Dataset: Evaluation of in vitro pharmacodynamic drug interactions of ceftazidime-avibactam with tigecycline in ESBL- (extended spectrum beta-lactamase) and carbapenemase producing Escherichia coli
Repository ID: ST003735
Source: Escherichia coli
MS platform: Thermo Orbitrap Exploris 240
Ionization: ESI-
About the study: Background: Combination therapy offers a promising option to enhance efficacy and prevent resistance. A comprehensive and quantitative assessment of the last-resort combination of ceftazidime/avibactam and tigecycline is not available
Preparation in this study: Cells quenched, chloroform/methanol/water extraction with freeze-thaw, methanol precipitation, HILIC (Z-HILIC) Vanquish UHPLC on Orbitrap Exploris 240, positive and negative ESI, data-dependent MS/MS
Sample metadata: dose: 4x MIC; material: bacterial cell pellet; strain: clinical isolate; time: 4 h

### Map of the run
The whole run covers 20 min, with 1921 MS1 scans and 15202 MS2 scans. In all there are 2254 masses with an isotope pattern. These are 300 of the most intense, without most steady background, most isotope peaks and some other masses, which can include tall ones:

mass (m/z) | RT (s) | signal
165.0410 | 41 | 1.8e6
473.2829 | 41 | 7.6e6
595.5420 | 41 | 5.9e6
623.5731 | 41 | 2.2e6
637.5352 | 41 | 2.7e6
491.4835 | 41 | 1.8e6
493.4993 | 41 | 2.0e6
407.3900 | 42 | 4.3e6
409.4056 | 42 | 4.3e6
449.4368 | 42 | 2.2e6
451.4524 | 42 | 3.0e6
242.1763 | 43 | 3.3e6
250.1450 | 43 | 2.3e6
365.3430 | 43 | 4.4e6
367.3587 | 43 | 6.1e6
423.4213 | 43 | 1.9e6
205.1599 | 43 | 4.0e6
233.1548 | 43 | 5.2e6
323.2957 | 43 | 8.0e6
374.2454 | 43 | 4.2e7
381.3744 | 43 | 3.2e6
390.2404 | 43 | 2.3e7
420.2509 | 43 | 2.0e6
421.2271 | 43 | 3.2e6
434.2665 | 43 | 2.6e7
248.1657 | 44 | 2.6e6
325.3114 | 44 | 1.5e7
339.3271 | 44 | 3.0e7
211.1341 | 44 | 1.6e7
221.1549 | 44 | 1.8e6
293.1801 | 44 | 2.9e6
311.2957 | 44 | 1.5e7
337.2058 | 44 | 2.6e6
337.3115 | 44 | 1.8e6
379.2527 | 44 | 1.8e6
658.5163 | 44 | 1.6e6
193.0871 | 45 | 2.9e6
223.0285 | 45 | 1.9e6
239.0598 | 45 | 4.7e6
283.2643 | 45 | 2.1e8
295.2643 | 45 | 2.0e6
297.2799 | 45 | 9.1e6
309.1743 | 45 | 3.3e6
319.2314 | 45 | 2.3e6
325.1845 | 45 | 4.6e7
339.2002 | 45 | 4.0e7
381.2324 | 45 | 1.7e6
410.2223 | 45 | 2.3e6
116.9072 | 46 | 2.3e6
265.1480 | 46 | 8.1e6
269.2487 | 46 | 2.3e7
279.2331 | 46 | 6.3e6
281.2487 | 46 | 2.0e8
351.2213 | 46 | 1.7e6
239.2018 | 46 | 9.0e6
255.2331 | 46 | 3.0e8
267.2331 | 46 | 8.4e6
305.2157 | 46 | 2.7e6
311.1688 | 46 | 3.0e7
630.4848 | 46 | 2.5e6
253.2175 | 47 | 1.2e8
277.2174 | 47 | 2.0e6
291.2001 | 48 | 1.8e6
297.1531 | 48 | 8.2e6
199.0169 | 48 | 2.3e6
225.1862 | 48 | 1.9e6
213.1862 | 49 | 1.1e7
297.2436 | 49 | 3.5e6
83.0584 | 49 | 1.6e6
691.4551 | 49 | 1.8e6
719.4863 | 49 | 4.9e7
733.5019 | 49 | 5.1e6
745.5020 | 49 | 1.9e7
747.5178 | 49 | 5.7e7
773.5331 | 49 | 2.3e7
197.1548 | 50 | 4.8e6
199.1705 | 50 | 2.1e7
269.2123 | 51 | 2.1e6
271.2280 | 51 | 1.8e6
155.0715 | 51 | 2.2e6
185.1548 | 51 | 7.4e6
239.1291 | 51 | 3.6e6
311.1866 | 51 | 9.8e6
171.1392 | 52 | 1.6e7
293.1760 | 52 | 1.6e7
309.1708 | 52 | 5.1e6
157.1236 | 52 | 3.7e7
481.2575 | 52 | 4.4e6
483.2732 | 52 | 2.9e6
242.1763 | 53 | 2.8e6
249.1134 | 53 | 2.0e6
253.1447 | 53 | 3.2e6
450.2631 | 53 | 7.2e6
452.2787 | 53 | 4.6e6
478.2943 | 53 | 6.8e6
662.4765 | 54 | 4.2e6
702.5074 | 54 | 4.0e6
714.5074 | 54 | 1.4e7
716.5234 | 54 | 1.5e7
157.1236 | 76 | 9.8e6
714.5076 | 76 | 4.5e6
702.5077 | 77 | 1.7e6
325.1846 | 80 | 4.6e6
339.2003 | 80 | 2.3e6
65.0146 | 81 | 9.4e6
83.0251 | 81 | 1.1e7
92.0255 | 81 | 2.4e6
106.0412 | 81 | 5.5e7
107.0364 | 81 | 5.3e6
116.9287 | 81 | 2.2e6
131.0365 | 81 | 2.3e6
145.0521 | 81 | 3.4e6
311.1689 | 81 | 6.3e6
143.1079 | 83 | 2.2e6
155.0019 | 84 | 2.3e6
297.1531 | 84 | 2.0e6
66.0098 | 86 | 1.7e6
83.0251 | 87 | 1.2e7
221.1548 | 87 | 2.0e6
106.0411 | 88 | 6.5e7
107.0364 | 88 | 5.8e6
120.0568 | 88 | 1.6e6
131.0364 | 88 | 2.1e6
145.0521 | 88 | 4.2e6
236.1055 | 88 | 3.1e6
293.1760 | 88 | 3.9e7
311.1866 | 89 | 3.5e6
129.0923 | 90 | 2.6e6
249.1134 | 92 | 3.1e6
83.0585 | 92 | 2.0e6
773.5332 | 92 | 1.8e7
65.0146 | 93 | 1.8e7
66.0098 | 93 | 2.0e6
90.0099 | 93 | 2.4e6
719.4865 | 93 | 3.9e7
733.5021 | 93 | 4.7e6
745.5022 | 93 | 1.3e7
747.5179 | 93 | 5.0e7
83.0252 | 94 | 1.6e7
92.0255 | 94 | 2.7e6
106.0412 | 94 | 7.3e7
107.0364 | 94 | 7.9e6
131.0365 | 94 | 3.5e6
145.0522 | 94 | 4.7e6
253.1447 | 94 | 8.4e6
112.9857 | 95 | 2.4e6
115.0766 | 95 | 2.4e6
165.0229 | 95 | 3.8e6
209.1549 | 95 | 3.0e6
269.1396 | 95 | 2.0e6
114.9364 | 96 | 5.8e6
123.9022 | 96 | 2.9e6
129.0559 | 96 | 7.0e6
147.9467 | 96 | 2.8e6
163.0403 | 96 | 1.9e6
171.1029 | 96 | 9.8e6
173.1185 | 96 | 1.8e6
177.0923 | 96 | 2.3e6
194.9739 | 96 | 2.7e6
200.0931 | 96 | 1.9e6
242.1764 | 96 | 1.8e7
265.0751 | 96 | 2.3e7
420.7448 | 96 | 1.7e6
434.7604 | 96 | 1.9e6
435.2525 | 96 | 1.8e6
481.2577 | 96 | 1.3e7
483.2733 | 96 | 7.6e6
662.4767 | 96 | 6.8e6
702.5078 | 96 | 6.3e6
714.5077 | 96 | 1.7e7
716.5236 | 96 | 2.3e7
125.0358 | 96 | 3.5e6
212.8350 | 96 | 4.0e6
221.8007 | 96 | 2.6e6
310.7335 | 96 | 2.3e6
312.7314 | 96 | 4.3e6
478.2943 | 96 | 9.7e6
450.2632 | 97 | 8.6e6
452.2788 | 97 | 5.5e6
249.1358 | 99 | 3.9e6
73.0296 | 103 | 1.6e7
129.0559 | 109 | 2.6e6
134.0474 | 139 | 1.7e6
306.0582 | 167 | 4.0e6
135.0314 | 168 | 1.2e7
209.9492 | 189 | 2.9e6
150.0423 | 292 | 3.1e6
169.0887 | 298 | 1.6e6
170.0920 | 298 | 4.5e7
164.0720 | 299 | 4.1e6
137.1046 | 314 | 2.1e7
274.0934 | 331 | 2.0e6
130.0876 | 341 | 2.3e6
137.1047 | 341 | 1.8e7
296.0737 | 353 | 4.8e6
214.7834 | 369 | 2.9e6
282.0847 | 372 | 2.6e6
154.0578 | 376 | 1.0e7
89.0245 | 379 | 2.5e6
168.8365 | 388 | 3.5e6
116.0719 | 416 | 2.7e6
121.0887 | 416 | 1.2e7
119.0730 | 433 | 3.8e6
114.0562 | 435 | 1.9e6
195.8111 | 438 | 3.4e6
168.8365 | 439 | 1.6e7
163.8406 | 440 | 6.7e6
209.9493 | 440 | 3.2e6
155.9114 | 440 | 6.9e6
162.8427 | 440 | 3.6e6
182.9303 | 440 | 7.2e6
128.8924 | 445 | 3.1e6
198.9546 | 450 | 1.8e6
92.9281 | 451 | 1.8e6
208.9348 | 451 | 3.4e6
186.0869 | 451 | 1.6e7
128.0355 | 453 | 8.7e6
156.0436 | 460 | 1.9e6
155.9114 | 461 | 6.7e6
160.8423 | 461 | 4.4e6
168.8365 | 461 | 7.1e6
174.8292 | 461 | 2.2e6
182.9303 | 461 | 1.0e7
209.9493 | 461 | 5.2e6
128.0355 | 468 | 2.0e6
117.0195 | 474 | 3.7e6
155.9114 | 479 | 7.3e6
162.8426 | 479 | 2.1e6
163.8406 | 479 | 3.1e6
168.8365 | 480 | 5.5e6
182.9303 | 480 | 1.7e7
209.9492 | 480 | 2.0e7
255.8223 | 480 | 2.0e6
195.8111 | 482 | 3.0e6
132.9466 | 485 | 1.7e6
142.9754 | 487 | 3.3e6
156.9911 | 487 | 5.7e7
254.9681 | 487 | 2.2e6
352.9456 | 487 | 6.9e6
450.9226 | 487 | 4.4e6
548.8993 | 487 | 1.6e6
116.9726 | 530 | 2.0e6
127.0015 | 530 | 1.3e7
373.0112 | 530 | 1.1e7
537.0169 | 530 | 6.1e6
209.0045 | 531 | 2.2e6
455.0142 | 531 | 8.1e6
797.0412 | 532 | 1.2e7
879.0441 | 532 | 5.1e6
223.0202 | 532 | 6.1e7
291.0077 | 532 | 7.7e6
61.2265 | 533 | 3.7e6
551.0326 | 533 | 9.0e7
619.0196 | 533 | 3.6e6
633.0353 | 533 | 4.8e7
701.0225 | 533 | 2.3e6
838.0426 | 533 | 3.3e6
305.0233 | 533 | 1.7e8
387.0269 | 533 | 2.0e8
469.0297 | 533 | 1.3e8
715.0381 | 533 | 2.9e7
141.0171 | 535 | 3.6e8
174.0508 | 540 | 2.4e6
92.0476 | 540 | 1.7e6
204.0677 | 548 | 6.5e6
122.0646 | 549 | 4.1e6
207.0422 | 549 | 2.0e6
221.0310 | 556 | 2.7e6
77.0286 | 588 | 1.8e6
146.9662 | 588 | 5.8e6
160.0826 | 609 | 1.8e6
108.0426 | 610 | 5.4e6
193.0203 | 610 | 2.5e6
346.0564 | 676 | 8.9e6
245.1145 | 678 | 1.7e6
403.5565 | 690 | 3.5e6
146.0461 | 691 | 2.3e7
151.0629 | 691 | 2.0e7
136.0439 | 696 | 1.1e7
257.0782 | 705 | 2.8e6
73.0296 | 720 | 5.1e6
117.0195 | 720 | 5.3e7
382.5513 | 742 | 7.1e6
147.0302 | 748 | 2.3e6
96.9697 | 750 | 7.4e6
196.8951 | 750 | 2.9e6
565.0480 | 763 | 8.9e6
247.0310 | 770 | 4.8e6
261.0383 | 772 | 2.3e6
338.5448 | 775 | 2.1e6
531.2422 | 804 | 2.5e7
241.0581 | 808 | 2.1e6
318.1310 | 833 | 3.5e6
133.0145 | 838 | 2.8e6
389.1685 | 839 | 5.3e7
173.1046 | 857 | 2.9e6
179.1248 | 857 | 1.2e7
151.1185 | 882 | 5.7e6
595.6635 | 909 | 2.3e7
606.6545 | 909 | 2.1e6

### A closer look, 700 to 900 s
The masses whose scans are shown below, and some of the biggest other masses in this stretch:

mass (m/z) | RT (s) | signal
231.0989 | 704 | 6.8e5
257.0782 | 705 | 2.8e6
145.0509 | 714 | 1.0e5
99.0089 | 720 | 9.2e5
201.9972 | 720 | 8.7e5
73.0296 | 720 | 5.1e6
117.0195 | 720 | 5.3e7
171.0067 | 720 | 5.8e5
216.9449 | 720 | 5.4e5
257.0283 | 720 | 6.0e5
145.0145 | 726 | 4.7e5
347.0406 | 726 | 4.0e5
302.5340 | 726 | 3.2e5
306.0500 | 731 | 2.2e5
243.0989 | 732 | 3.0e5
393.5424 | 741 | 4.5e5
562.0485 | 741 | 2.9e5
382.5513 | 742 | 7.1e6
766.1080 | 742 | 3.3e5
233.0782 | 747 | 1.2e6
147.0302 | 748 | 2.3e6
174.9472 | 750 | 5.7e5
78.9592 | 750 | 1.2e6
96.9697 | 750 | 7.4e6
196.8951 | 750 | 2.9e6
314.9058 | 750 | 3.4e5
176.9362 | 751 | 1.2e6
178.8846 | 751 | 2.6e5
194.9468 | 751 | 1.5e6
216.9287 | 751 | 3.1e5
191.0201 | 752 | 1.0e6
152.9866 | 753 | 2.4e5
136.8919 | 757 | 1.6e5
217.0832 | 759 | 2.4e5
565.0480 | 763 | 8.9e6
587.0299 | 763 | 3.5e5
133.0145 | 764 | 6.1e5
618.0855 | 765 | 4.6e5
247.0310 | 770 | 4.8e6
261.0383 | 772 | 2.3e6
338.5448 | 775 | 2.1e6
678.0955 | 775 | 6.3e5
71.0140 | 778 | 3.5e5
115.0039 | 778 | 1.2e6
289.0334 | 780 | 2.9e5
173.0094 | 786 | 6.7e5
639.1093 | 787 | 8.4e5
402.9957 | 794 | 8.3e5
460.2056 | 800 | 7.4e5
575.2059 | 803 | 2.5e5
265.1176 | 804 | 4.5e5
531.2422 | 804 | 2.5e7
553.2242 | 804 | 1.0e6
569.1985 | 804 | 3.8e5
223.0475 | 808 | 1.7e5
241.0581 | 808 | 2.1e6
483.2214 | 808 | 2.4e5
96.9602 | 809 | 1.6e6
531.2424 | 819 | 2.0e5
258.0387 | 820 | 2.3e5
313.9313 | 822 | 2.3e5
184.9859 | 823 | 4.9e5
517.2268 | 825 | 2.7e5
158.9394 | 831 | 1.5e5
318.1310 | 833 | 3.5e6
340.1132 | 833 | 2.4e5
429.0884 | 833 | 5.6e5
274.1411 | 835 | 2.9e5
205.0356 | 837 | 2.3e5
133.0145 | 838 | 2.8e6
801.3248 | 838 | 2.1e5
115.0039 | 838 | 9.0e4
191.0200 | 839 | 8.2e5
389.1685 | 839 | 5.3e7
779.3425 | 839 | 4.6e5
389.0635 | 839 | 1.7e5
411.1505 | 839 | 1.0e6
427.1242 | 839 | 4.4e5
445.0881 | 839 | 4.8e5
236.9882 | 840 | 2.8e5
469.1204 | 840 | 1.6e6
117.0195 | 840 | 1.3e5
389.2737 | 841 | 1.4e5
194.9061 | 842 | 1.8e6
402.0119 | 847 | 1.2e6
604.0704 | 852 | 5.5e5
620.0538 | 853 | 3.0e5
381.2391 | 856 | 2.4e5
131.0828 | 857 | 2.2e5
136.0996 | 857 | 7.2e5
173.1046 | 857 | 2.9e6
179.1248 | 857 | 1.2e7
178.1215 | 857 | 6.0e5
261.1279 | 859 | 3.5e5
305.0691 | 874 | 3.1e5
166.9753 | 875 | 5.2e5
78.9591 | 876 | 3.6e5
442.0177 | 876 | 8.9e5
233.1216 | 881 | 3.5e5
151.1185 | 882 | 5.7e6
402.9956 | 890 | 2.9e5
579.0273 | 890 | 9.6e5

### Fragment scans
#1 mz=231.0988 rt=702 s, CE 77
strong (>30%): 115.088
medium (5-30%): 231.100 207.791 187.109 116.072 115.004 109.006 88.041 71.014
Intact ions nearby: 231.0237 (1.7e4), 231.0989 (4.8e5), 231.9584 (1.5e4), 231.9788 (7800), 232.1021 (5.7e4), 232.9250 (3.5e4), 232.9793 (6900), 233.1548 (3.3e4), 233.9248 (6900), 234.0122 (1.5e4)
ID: The ion is C9H15N2O5-. Likely class: Carboxylic acids and derivatives.
Peak formulas, by exact mass: m/z 71.014 C3H3O2- (loss of C6H12N2O3) | m/z 88.041 C3H6NO2- (loss of C6H9NO3) | m/z 115.004 C4H3O4- (loss of C5H12N2O) | m/z 115.088 C5H11N2O- (loss of C4H4O4) | m/z 116.072 C5H10NO2- (loss of C4H5NO3) | m/z 187.109 C8H15N2O3- (loss of CO2) | m/z 231.100 C9H15N2O5- precursor

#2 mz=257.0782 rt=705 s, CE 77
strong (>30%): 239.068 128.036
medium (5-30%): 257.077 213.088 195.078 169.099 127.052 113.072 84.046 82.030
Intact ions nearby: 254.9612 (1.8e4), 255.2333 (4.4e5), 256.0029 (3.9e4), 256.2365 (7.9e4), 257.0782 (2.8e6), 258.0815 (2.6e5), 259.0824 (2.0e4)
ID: The ion is C10H13N2O6-.
Peak formulas, by exact mass: m/z 82.030 C4H4NO- (loss of C6H9NO5) | m/z 84.046 C4H6NO- (loss of C6H7NO5) | m/z 113.072 C5H9N2O- (loss of C5H4O5) | m/z 127.052 C5H7N2O2- (loss of C5H6O4) | m/z 128.036 C5H6NO3- (loss of C5H7NO3) | m/z 169.099 C8H13N2O2- (loss of C2O4) | m/z 195.078 C9H11N2O3- (loss of CH2O3) | m/z 213.088 C9H13N2O4- (loss of CO2) | m/z 239.068 C10H11N2O5- (loss of H2O) | m/z 257.077 C10H13N2O6- precursor

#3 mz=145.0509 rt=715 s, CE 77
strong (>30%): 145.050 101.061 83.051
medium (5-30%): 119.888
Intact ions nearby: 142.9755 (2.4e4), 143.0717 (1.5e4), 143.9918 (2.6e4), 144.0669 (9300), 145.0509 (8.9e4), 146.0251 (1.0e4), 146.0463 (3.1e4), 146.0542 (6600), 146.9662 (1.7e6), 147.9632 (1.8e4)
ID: The ion is C6H9O4-.
Peak formulas, by exact mass: m/z 83.051 C5H7O- (loss of CH2O3) | m/z 101.061 C5H9O2- (loss of CO2) | m/z 145.050 C6H9O4- precursor

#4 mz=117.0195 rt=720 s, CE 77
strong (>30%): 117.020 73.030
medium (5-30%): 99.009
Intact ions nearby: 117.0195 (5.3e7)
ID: Ion C4H5O4-, likely [M-H]- of C4H6O4; structure open.
Chance of each structure for C4H6O4 [M-H]-: Succinic acid, O=C(O)CCC(=O)O 0.36 | not listed 0.64
Peak formulas, by exact mass: m/z 73.030 C3H5O2- (loss of CO2) | m/z 99.009 C4H3O3- (loss of H2O) | m/z 117.020 C4H5O4- precursor

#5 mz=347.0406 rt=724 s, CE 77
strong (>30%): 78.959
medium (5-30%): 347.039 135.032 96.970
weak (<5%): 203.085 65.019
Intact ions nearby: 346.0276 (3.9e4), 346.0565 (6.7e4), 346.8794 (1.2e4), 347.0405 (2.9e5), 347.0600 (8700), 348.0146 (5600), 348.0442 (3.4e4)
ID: [M-H]- of C10H13N4O8P: Inosine-5'-monophosphate, O=c1nc[nH]c2c1ncn2C1OC(COP(=O)(O)O)C(O)C1O. Likely class: Purine nucleotides.
Chance of each structure for C10H13N4O8P [M-H]-: Inosine-5'-monophosphate, O=c1nc[nH]c2c1ncn2C1OC(COP(=O)(O)O)C(O)C1O 0.91 | not listed 0.09
Peak formulas, by exact mass: m/z 78.959 O3P- metaphosphate | m/z 96.970 H2O4P- dihydrogen phosphate | m/z 135.032 C5H3N4O- (*n1cnc2c(=O)nc[nH]c21) | m/z 347.039 C10H12N4O8P- precursor

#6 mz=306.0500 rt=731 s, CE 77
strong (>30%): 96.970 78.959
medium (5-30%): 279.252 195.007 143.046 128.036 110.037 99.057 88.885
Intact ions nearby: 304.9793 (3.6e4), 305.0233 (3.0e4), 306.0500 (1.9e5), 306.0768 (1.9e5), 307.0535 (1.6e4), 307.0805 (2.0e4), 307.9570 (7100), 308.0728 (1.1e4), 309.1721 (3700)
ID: [M-H]- of C9H14N3O7P: 2'-deoxycytidine 5'-monophosphate, Nc1ccn(C2CC(O)C(COP(=O)(O)O)O2)c(=O)n1.
Chance of each structure for C9H14N3O7P [M-H]-: 2'-deoxycytidine 5'-monophosphate, Nc1ccn(C2CC(O)C(COP(=O)(O)O)O2)c(=O)n1 0.92 | not listed 0.08
Peak formulas, by exact mass: m/z 78.959 O3P- metaphosphate | m/z 96.970 H2O4P- dihydrogen phosphate | m/z 99.057 C4H7N2O- | m/z 128.036 C5H6NO3- (loss of C4H7N2O4P) | m/z 143.046 C5H7N2O3- (loss of C4H6NO4P) | m/z 195.007 C5H8O6P- (*C1CC(O)C(COP(=O)(O)O)O1)

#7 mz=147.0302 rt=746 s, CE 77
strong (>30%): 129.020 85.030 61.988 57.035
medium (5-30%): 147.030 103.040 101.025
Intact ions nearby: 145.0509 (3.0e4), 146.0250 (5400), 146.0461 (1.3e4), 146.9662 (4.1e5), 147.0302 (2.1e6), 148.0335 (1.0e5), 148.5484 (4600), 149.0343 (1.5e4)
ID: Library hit: 2-Hydroxyglutaric acid; C5H8O5; [M-H]-; C(CC(O)C(=O)O)C(=O)O. A positional isomer or stereoisomer could give the same spectrum.
Peak formulas, by exact mass: m/z 57.035 C3H5O- (loss of C2H2O4) | m/z 85.030 C4H5O2- (loss of CH2O3) | m/z 101.025 C4H5O3- (loss of CH2O2) | m/z 103.040 C4H7O3- (loss of CO2) | m/z 129.020 C5H5O4- (loss of H2O) | m/z 147.030 C5H7O5- precursor

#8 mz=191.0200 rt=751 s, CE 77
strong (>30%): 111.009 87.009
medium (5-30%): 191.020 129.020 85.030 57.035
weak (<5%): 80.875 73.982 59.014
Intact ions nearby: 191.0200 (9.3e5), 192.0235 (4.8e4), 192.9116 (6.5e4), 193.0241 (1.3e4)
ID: Neutral formula C6H8O7 ([M-H]-); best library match Citric acid, SMILES O=C(O)CC(O)(CC(=O)O)C(=O)O.
Peak formulas, by exact mass: m/z 57.035 C3H5O- (loss of C3H2O6) | m/z 59.014 C2H3O2- acetate or sugar cross-ring ion | m/z 85.030 C4H5O2- (loss of C2H2O5) | m/z 87.009 C3H3O3- (loss of C3H4O4) | m/z 111.009 C5H3O3- (loss of CH4O4) | m/z 129.020 C5H5O4- (loss of CH2O3) | m/z 191.020 C6H7O7- precursor

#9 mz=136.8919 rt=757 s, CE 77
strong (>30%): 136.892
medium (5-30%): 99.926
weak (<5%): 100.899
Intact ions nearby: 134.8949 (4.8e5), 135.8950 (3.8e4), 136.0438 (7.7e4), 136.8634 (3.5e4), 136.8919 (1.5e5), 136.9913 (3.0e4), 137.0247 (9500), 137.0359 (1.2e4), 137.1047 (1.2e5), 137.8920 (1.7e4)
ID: Reads as inorganic or metal-containing ion. This scan alone may not settle the call. The spectrum may be mixed.

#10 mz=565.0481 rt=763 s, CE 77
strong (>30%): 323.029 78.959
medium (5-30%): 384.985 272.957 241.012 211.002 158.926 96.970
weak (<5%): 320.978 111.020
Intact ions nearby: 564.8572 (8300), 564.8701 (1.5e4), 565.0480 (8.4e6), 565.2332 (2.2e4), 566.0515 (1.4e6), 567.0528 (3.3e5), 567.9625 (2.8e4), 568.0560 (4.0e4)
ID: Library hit: Uridine diphosphate glucose; C15H24N2O17P2; [M-H]-; O=c1ccn(C2OC(COP(=O)(O)OP(=O)(O)OC3OC(CO)C(O)C(O)C3O)C(O)C2O)c(=O)[nH]1. A positional isomer or stereoisomer could give the same spectrum.
Peak formulas, by exact mass: m/z 78.959 O3P- | m/z 96.970 H2O4P- | m/z 111.020 C4H3N2O2- | m/z 211.002 C5H8O7P- | m/z 241.012 C6H10O8P- | m/z 272.957 C5H7O9P2- | m/z 320.978 C6H11O11P2- | m/z 323.029 C9H12N2O9P- | m/z 384.985 C9H11N2O11P2- (loss of C6H12O6)

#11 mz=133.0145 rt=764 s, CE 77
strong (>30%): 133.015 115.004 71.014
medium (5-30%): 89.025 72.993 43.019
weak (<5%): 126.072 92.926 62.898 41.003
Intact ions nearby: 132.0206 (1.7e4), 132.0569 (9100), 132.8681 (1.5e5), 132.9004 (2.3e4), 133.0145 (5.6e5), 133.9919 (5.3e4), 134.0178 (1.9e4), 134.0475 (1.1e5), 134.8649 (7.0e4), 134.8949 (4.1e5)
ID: Malic acid, C4H6O5, [M-H]-, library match (level 2). SMILES O=C(O)C(O)CC(=O)O.
Peak formulas, by exact mass: m/z 41.003 C2HO- (loss of C2H4O4) | m/z 43.019 C2H3O- (loss of C2H2O4) | m/z 71.014 C3H3O2- (loss of CH2O3) | m/z 72.993 C2HO3- (loss of C2H4O2) | m/z 89.025 C3H5O3- (loss of CO2) | m/z 115.004 C4H3O4- (loss of H2O) | m/z 133.015 C4H5O5- precursor

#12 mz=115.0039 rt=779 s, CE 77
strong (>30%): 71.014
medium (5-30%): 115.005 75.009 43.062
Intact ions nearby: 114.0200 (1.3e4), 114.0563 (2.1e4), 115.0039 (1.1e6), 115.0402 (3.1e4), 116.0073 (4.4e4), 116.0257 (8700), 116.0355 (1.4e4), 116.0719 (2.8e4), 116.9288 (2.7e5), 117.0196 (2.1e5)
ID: The ion is C4H3O4-. Possibly formed in the source.
Peak formulas, by exact mass: m/z 71.014 C3H3O2- (loss of CO2) | m/z 115.005 C4H3O4- precursor

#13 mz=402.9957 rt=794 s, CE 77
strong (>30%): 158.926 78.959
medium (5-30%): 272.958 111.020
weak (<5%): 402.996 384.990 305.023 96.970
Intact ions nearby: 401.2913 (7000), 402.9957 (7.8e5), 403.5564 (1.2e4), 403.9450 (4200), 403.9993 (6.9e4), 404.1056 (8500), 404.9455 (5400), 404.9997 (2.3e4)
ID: [M-H]- of Uridine 5'-diphosphate (C9H14N2O12P2); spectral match. O=c1ccn(C2OC(COP(=O)(O)OP(=O)(O)O)C(O)C2O)c(=O)[nH]1 Regioisomers cannot be ruled out by MS2.
Peak formulas, by exact mass: m/z 78.959 O3P- metaphosphate | m/z 96.970 H2O4P- dihydrogen phosphate | m/z 111.020 C4H3N2O2- (*n1ccc(=O)[nH]c1=O) | m/z 402.996 C9H13N2O12P2- precursor

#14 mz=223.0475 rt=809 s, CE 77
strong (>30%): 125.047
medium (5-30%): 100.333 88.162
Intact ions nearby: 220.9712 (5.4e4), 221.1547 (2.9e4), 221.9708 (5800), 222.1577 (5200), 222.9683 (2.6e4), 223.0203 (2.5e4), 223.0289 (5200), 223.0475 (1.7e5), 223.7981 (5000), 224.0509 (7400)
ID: Ion formula probably C8H7N4O4-. This scan alone may not settle the call.
Peak formulas, by exact mass: m/z 125.047 C4H5N4O- (loss of C4H2O3)

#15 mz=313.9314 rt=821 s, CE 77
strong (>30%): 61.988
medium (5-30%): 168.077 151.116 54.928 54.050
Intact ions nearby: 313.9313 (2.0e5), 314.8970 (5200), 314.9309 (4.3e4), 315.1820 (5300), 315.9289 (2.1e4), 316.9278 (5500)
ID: Formula candidates: C7H6BrFNO7- 0.98.

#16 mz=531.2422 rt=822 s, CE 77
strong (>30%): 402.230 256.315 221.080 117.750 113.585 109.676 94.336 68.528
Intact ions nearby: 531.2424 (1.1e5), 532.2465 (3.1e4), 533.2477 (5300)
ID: The ion is C21H35N6O10-. This scan alone may not settle the call. Much of the strong signal is not assigned to this ion.

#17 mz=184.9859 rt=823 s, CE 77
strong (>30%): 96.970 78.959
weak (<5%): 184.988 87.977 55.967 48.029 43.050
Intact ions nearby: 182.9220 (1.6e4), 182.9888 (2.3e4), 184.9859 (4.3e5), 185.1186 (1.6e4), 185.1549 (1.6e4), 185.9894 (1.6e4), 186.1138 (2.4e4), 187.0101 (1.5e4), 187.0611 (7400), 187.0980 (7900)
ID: Ion C3H6O7P-, likely [M-H]- of C3H7O7P; structure open.
Chance of each structure for C3H7O7P [M-H]-: 3-phosphoglyceric acid, O=C(O)C(O)COP(=O)(O)O 0.08 | 2-phosphoglyceric acid, O=C(O)C(CO)OP(=O)(O)O 0.08 | (1,2-dihydroxy-3-oxopropyl) dihydrogen phosphate, O=CC(O)C(O)OP(=O)(O)O 0.03 | not listed 0.81
Peak formulas, by exact mass: m/z 78.959 O3P- (loss of C3H6O4) | m/z 96.970 H2O4P- (loss of C3H4O3) | m/z 184.988 C3H6O7P- precursor

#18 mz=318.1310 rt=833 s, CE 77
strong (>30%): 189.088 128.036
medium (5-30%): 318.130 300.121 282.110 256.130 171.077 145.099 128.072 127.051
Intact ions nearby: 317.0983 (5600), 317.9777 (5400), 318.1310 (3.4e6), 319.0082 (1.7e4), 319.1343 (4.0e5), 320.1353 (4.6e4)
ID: The ion is C12H20N3O7-.
Peak formulas, by exact mass: m/z 127.051 C5H7N2O2- (loss of C7H13NO5) | m/z 128.036 C5H6NO3- (loss of C7H14N2O4) | m/z 128.072 C6H10NO2- (loss of C6H10N2O5) | m/z 145.099 C6H13N2O2- (loss of C6H7NO5) | m/z 171.077 C7H11N2O3- (loss of C5H9NO4) | m/z 189.088 C7H13N2O4- (loss of C5H7NO3) | m/z 282.110 C12H16N3O5- (loss of 2 H2O) | m/z 300.121 C12H18N3O6- (loss of H2O) | m/z 318.130 C12H20N3O7- precursor

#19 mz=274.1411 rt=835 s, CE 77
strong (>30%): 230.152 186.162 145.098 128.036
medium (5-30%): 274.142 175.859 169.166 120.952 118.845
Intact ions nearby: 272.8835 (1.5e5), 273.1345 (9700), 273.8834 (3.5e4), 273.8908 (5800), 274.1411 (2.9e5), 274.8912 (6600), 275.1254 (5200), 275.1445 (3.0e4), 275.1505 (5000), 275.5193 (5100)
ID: Ion C11H20N3O5-, likely [M-H]- of C11H21N3O5; structure open.
Chance of each structure for C11H21N3O5 [M-H]-: lysylglutamic acid, NCCCCC(N)C(=O)NC(CCC(=O)O)C(=O)O 0.22 | gamma-Glutamyllysine, NCCCCC(NC(=O)CCC(N)C(=O)O)C(=O)O 0.10 | H-Glu-Lys-OH, NCCCCC(NC(=O)C(N)CCC(=O)O)C(=O)O 0.03 | not listed 0.65
Peak formulas, by exact mass: m/z 128.036 C5H6NO3- (loss of C6H14N2O2) | m/z 145.098 C6H13N2O2- (loss of C5H7NO3) | m/z 186.162 C9H20N3O- (loss of C2O4) | m/z 230.152 C10H20N3O3- (loss of CO2) | m/z 274.142 C11H20N3O5- precursor

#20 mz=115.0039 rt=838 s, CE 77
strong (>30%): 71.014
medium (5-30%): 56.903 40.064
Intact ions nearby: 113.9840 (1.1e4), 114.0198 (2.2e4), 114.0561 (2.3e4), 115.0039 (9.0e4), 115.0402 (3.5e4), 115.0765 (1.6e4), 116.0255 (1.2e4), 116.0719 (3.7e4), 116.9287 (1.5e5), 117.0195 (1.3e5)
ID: Ion C4H3O4-, likely [M-H]- of C4H4O4; structure open.
Chance of each structure for C4H4O4 [M-H]-: Fumaric acid, O=C(O)C=CC(=O)O 0.45 | 2-oxooxetane-3-carboxylic acid, O=C(O)C1COC1=O 0.11 | 2-methyl-3-oxooxirane-2-carboxylic acid, CC1(C(=O)O)OC1=O 0.06 | not listed 0.38
Peak formulas, by exact mass: m/z 71.014 C3H3O2- (loss of CO2)

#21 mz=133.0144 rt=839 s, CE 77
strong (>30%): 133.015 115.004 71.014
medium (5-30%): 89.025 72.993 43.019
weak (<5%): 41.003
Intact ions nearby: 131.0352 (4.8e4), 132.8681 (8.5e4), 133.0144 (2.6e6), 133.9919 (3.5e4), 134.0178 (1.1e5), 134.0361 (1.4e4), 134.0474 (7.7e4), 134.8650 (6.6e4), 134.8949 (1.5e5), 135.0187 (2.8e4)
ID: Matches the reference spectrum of Malic acid. Formula C4H6O5, ion [M-H]-, structure O=C(O)CC(O)C(=O)O.
Peak formulas, by exact mass: m/z 41.003 C2HO- (loss of C2H4O4) | m/z 43.019 C2H3O- (loss of C2H2O4) | m/z 71.014 C3H3O2- (loss of CH2O3) | m/z 72.993 C2HO3- (loss of C2H4O2) | m/z 89.025 C3H5O3- (loss of CO2) | m/z 115.004 C4H3O4- (loss of H2O) | m/z 133.015 C4H5O5- precursor

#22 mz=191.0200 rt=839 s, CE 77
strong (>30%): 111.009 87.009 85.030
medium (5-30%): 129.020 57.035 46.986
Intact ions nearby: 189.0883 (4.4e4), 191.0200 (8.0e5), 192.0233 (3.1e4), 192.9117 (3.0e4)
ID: Putatively Citric acid (C6H8O7, [M-H]-): OC(=O)CC(O)(CC(=O)O)C(=O)O.
Peak formulas, by exact mass: m/z 57.035 C3H5O- (loss of C3H2O6) | m/z 85.030 C4H5O2- (loss of C2H2O5) | m/z 87.009 C3H3O3- (loss of C3H4O4) | m/z 111.009 C5H3O3- (loss of CH4O4) | m/z 129.020 C5H5O4- (loss of CH2O3)

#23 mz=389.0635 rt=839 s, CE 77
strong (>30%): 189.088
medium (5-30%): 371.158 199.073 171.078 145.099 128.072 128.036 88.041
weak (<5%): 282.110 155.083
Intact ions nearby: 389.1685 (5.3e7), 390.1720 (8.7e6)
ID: Formula candidates: C17H13N2O9- 0.58. The first would be C17H14N2O9 as [M-H]-. Assuming C17H13N2O9-: fragment formulas: 128.036 C5H6NO3-, 88.041 C3H6NO2-. The spectrum may be mixed.

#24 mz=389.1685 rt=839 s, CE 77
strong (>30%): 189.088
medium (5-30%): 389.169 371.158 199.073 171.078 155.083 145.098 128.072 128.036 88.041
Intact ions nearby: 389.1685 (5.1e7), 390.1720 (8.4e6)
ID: [M-H]- of C15H26N4O8; probably alanyl-gamma-glutamyl-meso-diaminopimelic acid, CC(N)C(=O)NC(CCC(=O)NC(CCCC(N)C(=O)O)C(=O)O)C(=O)O or a near isomer.
Peak formulas, by exact mass: m/z 88.041 C3H6NO2- | m/z 128.036 C5H6NO3- | m/z 128.072 C6H10NO2- | m/z 145.098 C6H13N2O2- | m/z 155.083 C7H11N2O2- | m/z 171.078 C7H11N2O3- | m/z 189.088 C7H13N2O4- | m/z 199.073 C8H11N2O4- (loss of C7H14N2O4) | m/z 371.158 C15H23N4O7- (loss of H2O) | m/z 389.169 C15H25N4O8- precursor

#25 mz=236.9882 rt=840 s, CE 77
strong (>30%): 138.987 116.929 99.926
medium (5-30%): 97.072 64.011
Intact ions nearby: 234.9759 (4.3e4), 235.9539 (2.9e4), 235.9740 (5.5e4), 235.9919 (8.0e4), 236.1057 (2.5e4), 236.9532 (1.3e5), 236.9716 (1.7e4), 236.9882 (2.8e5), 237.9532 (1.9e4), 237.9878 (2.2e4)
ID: Reads as inorganic or metal-containing ion.

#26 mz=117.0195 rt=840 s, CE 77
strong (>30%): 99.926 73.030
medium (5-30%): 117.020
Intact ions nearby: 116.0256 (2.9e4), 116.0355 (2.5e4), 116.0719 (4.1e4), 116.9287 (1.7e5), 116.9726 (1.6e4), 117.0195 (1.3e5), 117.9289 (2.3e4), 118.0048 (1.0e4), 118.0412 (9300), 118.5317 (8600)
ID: The ion is C4H5O4-. The spectrum may be mixed.

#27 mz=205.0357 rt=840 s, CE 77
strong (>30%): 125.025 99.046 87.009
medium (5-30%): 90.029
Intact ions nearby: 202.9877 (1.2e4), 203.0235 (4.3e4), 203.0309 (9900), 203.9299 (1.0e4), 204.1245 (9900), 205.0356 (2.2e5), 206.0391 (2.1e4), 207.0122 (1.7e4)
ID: Ion C7H9O7-, likely [M-H]- of C7H10O7; structure open.
Chance of each structure for C7H10O7 [M-H]-: 2-methylisocitrate, CC(O)(C(=O)O)C(CC(=O)O)C(=O)O 0.11 | Homocitric acid, O=C(O)CCC(O)(CC(=O)O)C(=O)O 0.11 | 3-(carboxymethyl)-3-hydroxypentanedioic acid, O=C(O)CC(O)(CC(=O)O)CC(=O)O 0.07 | 2-methylcitrate, CC(C(=O)O)C(O)(CC(=O)O)C(=O)O 0.05 | not listed 0.66
Peak formulas, by exact mass: m/z 87.009 C3H3O3- (loss of C4H6O4) | m/z 99.046 C5H7O2- (loss of C2H2O5) | m/z 125.025 C6H5O3- (loss of CH4O4)

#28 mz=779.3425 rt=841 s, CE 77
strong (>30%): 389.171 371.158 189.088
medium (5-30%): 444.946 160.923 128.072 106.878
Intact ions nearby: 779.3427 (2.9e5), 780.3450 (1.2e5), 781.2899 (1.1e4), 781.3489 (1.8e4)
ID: Appears at about the same time as scan 24, and together they fit one molecule, C15H26N4O8, as [M-H]- there and [2M-H]- here. The ion is then C30H51N8O16-.
Peak formulas, by exact mass: m/z 128.072 C6H10NO2- | m/z 189.088 C7H13N2O4- | m/z 389.171 C16H21N8O4-

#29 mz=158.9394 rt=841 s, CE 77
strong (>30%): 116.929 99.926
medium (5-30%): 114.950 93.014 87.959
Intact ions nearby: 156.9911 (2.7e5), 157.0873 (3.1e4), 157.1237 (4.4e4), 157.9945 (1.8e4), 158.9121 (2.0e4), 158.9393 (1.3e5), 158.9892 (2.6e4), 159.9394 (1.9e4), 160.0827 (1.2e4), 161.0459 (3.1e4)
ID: Reads as metal adduct ion.

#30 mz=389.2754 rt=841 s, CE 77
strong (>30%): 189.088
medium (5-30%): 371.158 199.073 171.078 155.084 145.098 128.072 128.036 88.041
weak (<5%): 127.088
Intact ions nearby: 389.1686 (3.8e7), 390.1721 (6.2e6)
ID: No annotation. The spectrum may be mixed.

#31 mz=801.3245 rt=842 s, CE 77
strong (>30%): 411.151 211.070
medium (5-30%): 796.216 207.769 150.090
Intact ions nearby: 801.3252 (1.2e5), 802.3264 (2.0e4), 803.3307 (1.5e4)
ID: Comes out with scan 24, and the two masses fit one molecule, C15H26N4O8, as [M-H]- there and [2M+Na-2H]- here. So this ion is probably C30H50N8NaO16-.
Peak formulas, by exact mass: m/z 150.090 C7H13NNaO-

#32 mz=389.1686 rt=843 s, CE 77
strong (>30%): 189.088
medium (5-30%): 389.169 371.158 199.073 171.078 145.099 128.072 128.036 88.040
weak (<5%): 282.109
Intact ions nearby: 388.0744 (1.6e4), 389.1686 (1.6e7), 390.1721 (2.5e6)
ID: [M-H]- of C15H26N4O8; probably alanyl-gamma-glutamyl-meso-diaminopimelic acid, CC(N)C(=O)NC(CCC(=O)NC(CCCC(N)C(=O)O)C(=O)O)C(=O)O or a near isomer.
Peak formulas, by exact mass: m/z 88.040 C3H6NO2- | m/z 128.036 C5H6NO3- | m/z 128.072 C6H10NO2- | m/z 145.099 C6H13N2O2- | m/z 171.078 C7H11N2O3- | m/z 189.088 C7H13N2O4- | m/z 199.073 C8H11N2O4- (loss of C7H14N2O4) | m/z 282.109 C12H16N3O5- (loss of C3H9NO3) | m/z 371.158 C15H23N4O7- (loss of H2O) | m/z 389.169 C15H25N4O8- precursor

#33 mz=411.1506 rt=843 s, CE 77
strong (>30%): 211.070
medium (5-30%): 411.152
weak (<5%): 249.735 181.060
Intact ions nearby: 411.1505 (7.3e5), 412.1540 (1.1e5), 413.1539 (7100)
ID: Appears at about the same time as scan 24, and together they fit one molecule, C15H26N4O8, as [M-H]- there and [M+Na-2H]- here. [M+Na-2H]- of C15H26N4O8; probably alanyl-gamma-glutamyl-meso-diaminopimelic acid, CC(N)C(=O)NC(CCC(=O)NC(CCCC(N)C(=O)O)C(=O)O)C(=O)O or a near isomer. Another ion of the same compound would help confirm this.
Peak formulas, by exact mass: m/z 181.060 C6H10N2NaO3- | m/z 211.070 C7H12N2NaO4- | m/z 411.152 C15H24N4NaO8- precursor

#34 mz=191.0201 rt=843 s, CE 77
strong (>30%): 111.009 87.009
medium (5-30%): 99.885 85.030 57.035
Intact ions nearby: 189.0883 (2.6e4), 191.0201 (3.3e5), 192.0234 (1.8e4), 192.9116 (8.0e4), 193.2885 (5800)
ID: [M-H]- of C6H8O7; probably Citric acid, O=C(O)CC(O)(CC(=O)O)C(=O)O or a near isomer.
Chance of each structure for C6H8O7 [M-H]-: Citric acid, O=C(O)CC(O)(CC(=O)O)C(=O)O 0.48 | 2-(dioxiran-3-ylmethyl)-2-hydroxybutanedioic acid, O=C(O)CC(O)(CC1OO1)C(=O)O 0.05 | Glucaro-1,4-lactone, O=C1OC(C(O)C(=O)O)C(O)C1O 0.03 | not listed 0.44
Peak formulas, by exact mass: m/z 57.035 C3H5O- (loss of C3H2O6) | m/z 85.030 C4H5O2- (loss of C2H2O5) | m/z 87.009 C3H3O3- (loss of C3H4O4) | m/z 111.009 C5H3O3- (loss of CH4O4)

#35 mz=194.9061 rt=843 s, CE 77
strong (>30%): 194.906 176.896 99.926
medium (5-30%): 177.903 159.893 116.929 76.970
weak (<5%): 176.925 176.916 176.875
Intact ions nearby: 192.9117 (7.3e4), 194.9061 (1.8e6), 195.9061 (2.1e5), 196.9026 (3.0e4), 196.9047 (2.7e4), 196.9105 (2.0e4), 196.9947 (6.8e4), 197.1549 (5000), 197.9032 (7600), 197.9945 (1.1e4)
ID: Reads as inorganic or metal-containing ion.

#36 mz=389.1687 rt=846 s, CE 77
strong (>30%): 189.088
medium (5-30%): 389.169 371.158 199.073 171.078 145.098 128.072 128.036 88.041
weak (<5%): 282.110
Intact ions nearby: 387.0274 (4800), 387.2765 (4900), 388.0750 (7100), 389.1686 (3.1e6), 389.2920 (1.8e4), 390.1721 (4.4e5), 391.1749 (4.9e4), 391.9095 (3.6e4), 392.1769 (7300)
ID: [M-H]- of C15H26N4O8; probably alanyl-gamma-glutamyl-meso-diaminopimelic acid, CC(N)C(=O)NC(CCC(=O)NC(CCCC(N)C(=O)O)C(=O)O)C(=O)O or a near isomer.
Peak formulas, by exact mass: m/z 88.041 C3H6NO2- | m/z 128.036 C5H6NO3- | m/z 128.072 C6H10NO2- | m/z 145.098 C6H13N2O2- | m/z 171.078 C7H11N2O3- | m/z 189.088 C7H13N2O4- | m/z 199.073 C8H11N2O4- (loss of C7H14N2O4) | m/z 282.110 C12H16N3O5- (loss of C3H9NO3) | m/z 371.158 C15H23N4O7- (loss of H2O) | m/z 389.169 C15H25N4O8- precursor

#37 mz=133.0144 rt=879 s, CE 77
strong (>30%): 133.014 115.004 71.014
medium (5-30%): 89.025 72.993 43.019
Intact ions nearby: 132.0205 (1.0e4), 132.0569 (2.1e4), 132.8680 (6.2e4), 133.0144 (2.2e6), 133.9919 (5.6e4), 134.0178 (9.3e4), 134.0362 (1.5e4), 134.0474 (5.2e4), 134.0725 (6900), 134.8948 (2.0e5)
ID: Putatively Malic acid (C4H6O5, [M-H]-): O=C(O)CC(O)C(=O)O.
Peak formulas, by exact mass: m/z 43.019 C2H3O- (loss of C2H2O4) | m/z 71.014 C3H3O2- (loss of CH2O3) | m/z 72.993 C2HO3- (loss of C2H4O2) | m/z 89.025 C3H5O3- (loss of CO2) | m/z 115.004 C4H3O4- (loss of H2O) | m/z 133.014 C4H5O5- precursor

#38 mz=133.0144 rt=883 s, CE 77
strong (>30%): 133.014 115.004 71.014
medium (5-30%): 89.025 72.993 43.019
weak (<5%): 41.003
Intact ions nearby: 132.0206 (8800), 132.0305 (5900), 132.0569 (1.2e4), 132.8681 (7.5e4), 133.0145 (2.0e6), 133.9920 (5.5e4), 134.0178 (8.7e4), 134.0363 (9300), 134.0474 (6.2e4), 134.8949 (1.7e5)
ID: Level 2: Malic acid | C4H6O5 | [M-H]- | O=C(O)CC(O)C(=O)O Isomers are not excluded.
Peak formulas, by exact mass: m/z 41.003 C2HO- (loss of C2H4O4) | m/z 43.019 C2H3O- (loss of C2H2O4) | m/z 71.014 C3H3O2- (loss of CH2O3) | m/z 72.993 C2HO3- (loss of C2H4O2) | m/z 89.025 C3H5O3- (loss of CO2) | m/z 115.004 C4H3O4- (loss of H2O) | m/z 133.014 C4H5O5- precursor

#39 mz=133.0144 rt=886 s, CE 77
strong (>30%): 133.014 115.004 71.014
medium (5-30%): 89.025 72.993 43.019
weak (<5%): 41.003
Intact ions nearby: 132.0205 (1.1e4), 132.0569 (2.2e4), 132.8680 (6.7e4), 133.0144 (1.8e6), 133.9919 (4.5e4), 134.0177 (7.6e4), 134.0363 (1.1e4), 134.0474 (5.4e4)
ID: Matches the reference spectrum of Malic acid. Formula C4H6O5, ion [M-H]-, structure O=C(O)CC(O)C(=O)O.
Peak formulas, by exact mass: m/z 41.003 C2HO- (loss of C2H4O4) | m/z 43.019 C2H3O- (loss of C2H2O4) | m/z 71.014 C3H3O2- (loss of CH2O3) | m/z 72.993 C2HO3- (loss of C2H4O2) | m/z 89.025 C3H5O3- (loss of CO2) | m/z 115.004 C4H3O4- (loss of H2O) | m/z 133.014 C4H5O5- precursor

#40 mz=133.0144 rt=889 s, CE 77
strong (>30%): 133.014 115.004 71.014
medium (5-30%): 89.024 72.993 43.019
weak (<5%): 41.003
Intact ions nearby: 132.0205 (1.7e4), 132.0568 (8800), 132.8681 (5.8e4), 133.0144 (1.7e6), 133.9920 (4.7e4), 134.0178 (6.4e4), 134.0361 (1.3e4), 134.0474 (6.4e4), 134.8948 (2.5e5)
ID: C4H6O5, seen as [M-H]-. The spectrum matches Malic acid, O=C(O)CC(O)C(=O)O (MSI level 2).
Peak formulas, by exact mass: m/z 41.003 C2HO- (loss of C2H4O4) | m/z 43.019 C2H3O- (loss of C2H2O4) | m/z 71.014 C3H3O2- (loss of CH2O3) | m/z 72.993 C2HO3- (loss of C2H4O2) | m/z 89.024 C3H5O3- (loss of CO2) | m/z 115.004 C4H3O4- (loss of H2O) | m/z 133.014 C4H5O5- precursor

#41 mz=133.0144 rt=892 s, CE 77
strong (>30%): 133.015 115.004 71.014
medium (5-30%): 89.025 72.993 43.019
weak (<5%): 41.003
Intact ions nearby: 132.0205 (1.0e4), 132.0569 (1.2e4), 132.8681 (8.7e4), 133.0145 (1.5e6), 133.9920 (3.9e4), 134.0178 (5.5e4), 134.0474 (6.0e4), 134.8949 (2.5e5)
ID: [M-H]-, C4H6O5, O=C(O)CC(O)C(=O)O, Malic acid [level 2] Stereochemistry is not determined.
Peak formulas, by exact mass: m/z 41.003 C2HO- (loss of C2H4O4) | m/z 43.019 C2H3O- (loss of C2H2O4) | m/z 71.014 C3H3O2- (loss of CH2O3) | m/z 72.993 C2HO3- (loss of C2H4O2) | m/z 89.025 C3H5O3- (loss of CO2) | m/z 115.004 C4H3O4- (loss of H2O) | m/z 133.015 C4H5O5- precursor

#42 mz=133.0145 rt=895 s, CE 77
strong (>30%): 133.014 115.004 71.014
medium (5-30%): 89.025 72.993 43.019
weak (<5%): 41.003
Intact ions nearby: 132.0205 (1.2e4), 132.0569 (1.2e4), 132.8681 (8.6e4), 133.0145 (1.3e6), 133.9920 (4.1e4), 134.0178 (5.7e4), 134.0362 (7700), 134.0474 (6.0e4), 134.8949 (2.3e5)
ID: Level 2: Malic acid | C4H6O5 | [M-H]- | O=C(O)CC(O)C(=O)O Regioisomers cannot be ruled out by MS2.
Peak formulas, by exact mass: m/z 41.003 C2HO- (loss of C2H4O4) | m/z 43.019 C2H3O- (loss of C2H2O4) | m/z 71.014 C3H3O2- (loss of CH2O3) | m/z 72.993 C2HO3- (loss of C2H4O2) | m/z 89.025 C3H5O3- (loss of CO2) | m/z 115.004 C4H3O4- (loss of H2O) | m/z 133.014 C4H5O5- precursor

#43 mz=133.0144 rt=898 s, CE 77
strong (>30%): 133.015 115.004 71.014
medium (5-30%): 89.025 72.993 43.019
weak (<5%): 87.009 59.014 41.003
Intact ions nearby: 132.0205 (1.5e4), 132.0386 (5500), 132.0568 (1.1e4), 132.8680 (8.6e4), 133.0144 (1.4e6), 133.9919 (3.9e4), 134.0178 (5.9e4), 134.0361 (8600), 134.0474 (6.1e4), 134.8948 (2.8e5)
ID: Malic acid, C4H6O5, [M-H]-, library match (level 2). SMILES O=C(O)CC(O)C(=O)O A positional isomer or stereoisomer could give the same spectrum.
Peak formulas, by exact mass: m/z 41.003 C2HO- (loss of C2H4O4) | m/z 43.019 C2H3O- (loss of C2H2O4) | m/z 59.014 C2H3O2- acetate or sugar cross-ring ion | m/z 71.014 C3H3O2- (loss of CH2O3) | m/z 72.993 C2HO3- (loss of C2H4O2) | m/z 87.009 C3H3O3- (loss of CH2O2) | m/z 89.025 C3H5O3- (loss of CO2) | m/z 115.004 C4H3O4- (loss of H2O) | m/z 133.015 C4H5O5- precursor

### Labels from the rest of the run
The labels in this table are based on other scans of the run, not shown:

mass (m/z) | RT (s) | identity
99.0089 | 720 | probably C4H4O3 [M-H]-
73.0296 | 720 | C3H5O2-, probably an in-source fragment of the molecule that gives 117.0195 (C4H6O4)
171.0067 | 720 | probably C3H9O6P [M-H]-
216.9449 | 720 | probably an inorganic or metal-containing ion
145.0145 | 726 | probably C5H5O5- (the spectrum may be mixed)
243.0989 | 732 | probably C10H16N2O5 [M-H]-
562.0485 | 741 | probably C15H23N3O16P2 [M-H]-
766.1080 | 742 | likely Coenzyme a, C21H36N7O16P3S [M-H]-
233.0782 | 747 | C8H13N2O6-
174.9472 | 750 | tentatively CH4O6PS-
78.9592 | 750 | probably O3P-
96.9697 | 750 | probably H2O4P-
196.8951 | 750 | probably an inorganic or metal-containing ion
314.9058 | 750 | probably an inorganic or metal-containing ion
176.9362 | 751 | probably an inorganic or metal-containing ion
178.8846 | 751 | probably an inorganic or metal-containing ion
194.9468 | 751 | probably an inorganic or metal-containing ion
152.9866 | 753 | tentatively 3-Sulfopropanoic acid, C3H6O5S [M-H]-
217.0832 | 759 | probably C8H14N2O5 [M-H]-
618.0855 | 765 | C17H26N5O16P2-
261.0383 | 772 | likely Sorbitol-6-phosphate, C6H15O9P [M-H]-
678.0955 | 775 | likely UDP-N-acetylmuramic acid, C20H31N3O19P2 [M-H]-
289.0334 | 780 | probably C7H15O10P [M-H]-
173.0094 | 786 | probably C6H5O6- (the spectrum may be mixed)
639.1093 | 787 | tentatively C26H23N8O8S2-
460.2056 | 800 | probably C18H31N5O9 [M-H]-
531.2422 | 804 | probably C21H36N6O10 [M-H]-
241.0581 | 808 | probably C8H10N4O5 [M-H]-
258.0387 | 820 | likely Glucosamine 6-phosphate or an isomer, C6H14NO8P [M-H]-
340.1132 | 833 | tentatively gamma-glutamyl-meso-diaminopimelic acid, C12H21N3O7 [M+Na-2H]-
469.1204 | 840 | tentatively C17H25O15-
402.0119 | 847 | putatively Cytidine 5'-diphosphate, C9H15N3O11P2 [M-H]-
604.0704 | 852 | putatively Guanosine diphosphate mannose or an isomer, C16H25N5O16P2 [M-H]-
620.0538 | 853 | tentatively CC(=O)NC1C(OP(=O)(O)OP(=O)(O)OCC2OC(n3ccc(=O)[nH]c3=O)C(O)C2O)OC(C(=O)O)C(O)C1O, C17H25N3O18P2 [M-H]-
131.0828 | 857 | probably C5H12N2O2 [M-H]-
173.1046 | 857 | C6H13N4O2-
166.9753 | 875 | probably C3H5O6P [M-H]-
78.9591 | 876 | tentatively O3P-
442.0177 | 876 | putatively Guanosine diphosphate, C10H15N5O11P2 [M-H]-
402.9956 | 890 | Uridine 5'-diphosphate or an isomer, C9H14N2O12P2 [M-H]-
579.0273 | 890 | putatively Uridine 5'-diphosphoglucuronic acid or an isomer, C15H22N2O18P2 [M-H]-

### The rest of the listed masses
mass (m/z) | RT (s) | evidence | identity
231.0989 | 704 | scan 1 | C9H15N2O5-
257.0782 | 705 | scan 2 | C10H13N2O6-
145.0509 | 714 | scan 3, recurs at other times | C6H9O4- (perhaps background, or a peak's tail)
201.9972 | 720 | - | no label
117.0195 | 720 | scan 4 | probably C4H6O4 [M-H]-
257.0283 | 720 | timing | probably [2M+Na-2H]- of the molecule that gives 117.0195 (C4H6O4)
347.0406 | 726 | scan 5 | Inosine-5'-monophosphate, C10H13N4O8P [M-H]-
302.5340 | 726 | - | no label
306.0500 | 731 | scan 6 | 2'-deoxycytidine 5'-monophosphate, C9H14N3O7P [M-H]-
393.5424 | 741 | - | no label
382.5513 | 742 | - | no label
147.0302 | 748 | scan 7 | putatively 2-Hydroxyglutaric acid, C5H8O5 [M-H]-
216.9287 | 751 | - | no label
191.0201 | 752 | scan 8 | putatively Citric acid, C6H8O7 [M-H]-
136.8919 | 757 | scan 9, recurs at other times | probably an inorganic or metal-containing ion (perhaps background, or a peak's tail)
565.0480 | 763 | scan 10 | putatively Uridine diphosphate glucose or an isomer, C15H24N2O17P2 [M-H]-
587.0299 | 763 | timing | probably [M+Na-2H]- of the molecule that gives 565.0480 (putatively Uridine diphosphate glucose or an isomer)
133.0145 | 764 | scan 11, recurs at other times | putatively Malic acid, C4H6O5 [M-H]- (perhaps background, or a peak's tail)
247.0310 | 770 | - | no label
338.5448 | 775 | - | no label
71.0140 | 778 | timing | probably an in-source fragment of the molecule that gives 115.0039 (C4H3O4-)
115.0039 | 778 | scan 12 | C4H3O4-
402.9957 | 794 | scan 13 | putatively Uridine 5'-diphosphate, C9H14N2O12P2 [M-H]-
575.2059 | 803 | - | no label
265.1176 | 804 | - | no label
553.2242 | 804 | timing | probably [M+Na-2H]- of the molecule that gives 531.2422 (C21H36N6O10)
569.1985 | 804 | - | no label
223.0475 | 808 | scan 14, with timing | probably [M-H-H2O]- of the molecule that gives 241.0581 (C8H10N4O5)
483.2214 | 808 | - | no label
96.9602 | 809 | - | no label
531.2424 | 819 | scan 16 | probably C21H35N6O10- (the spectrum may be mixed)
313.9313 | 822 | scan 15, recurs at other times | no label (perhaps background, or a peak's tail)
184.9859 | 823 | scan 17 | probably C3H7O7P [M-H]-
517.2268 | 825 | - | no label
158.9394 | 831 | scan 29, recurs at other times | probably a metal adduct ion (perhaps background, or a peak's tail)
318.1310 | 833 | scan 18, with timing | probably [M-H]- of the molecule that gives 340.1132 (tentatively gamma-glutamyl-meso-diaminopimelic acid)
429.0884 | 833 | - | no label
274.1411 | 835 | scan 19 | probably C11H21N3O5 [M-H]-
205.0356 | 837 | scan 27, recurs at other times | probably C7H10O7 [M-H]- (perhaps background, or a peak's tail)
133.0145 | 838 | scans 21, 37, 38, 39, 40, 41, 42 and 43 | putatively Malic acid, C4H6O5 [M-H]-
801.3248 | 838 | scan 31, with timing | probably [2M+Na-2H]- of the molecule that gives 389.1685 (C15H26N4O8)
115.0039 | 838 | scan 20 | probably C4H4O4 [M-H]-
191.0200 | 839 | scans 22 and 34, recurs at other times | putatively Citric acid, C6H8O7 [M-H]- (perhaps background, or a peak's tail)
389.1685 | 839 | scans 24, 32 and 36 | likely alanyl-gamma-glutamyl-meso-diaminopimelic acid or an isomer, C15H26N4O8 [M-H]-
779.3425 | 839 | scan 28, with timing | probably [2M-H]- of the molecule that gives 389.1685 (C15H26N4O8)
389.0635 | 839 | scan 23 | no label
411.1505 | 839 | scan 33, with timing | probably [M+Na-2H]- of the molecule that gives 389.1685 (C15H26N4O8)
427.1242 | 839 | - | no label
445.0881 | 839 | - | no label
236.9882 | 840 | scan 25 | probably an inorganic or metal-containing ion
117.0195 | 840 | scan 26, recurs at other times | probably C4H5O4- (the spectrum may be mixed) (perhaps background, or a peak's tail)
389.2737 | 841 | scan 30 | no label
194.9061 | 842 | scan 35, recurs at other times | probably an inorganic or metal-containing ion (perhaps background, or a peak's tail)
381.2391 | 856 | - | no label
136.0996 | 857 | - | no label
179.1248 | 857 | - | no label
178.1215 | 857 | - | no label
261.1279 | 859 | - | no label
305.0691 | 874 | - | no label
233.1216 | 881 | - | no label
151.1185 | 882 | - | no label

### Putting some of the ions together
- At 720 s, 3 masses probably come from one molecule, C4H6O4: 117.0195 [M-H]-, 257.0283 [2M+Na-2H]- and 73.0296 fragment.
- At 763 s, 2 masses probably come from one molecule, putatively Uridine diphosphate glucose or an isomer (C15H24N2O17P2): 565.0480 [M-H]- and 587.0299 [M+Na-2H]-.
- At 804 s, 2 masses probably come from one molecule, C21H36N6O10: 531.2422 [M-H]- and 553.2242 [M+Na-2H]-.
- At 808 s, 2 masses probably come from one molecule, C8H10N4O5: 241.0581 [M-H]- and 223.0475 [M-H-H2O]-.
- At 833 s, 2 masses probably come from one molecule, tentatively gamma-glutamyl-meso-diaminopimelic acid (C12H21N3O7): 340.1132 [M+Na-2H]- and 318.1310 [M-H]-.
- At 839 s, 4 masses probably come from one molecule, likely alanyl-gamma-glutamyl-meso-diaminopimelic acid or an isomer (C15H26N4O8): 389.1685 [M-H]-, 411.1505 [M+Na-2H]-, 779.3425 [2M-H]- and 801.3248 [2M+Na-2H]-.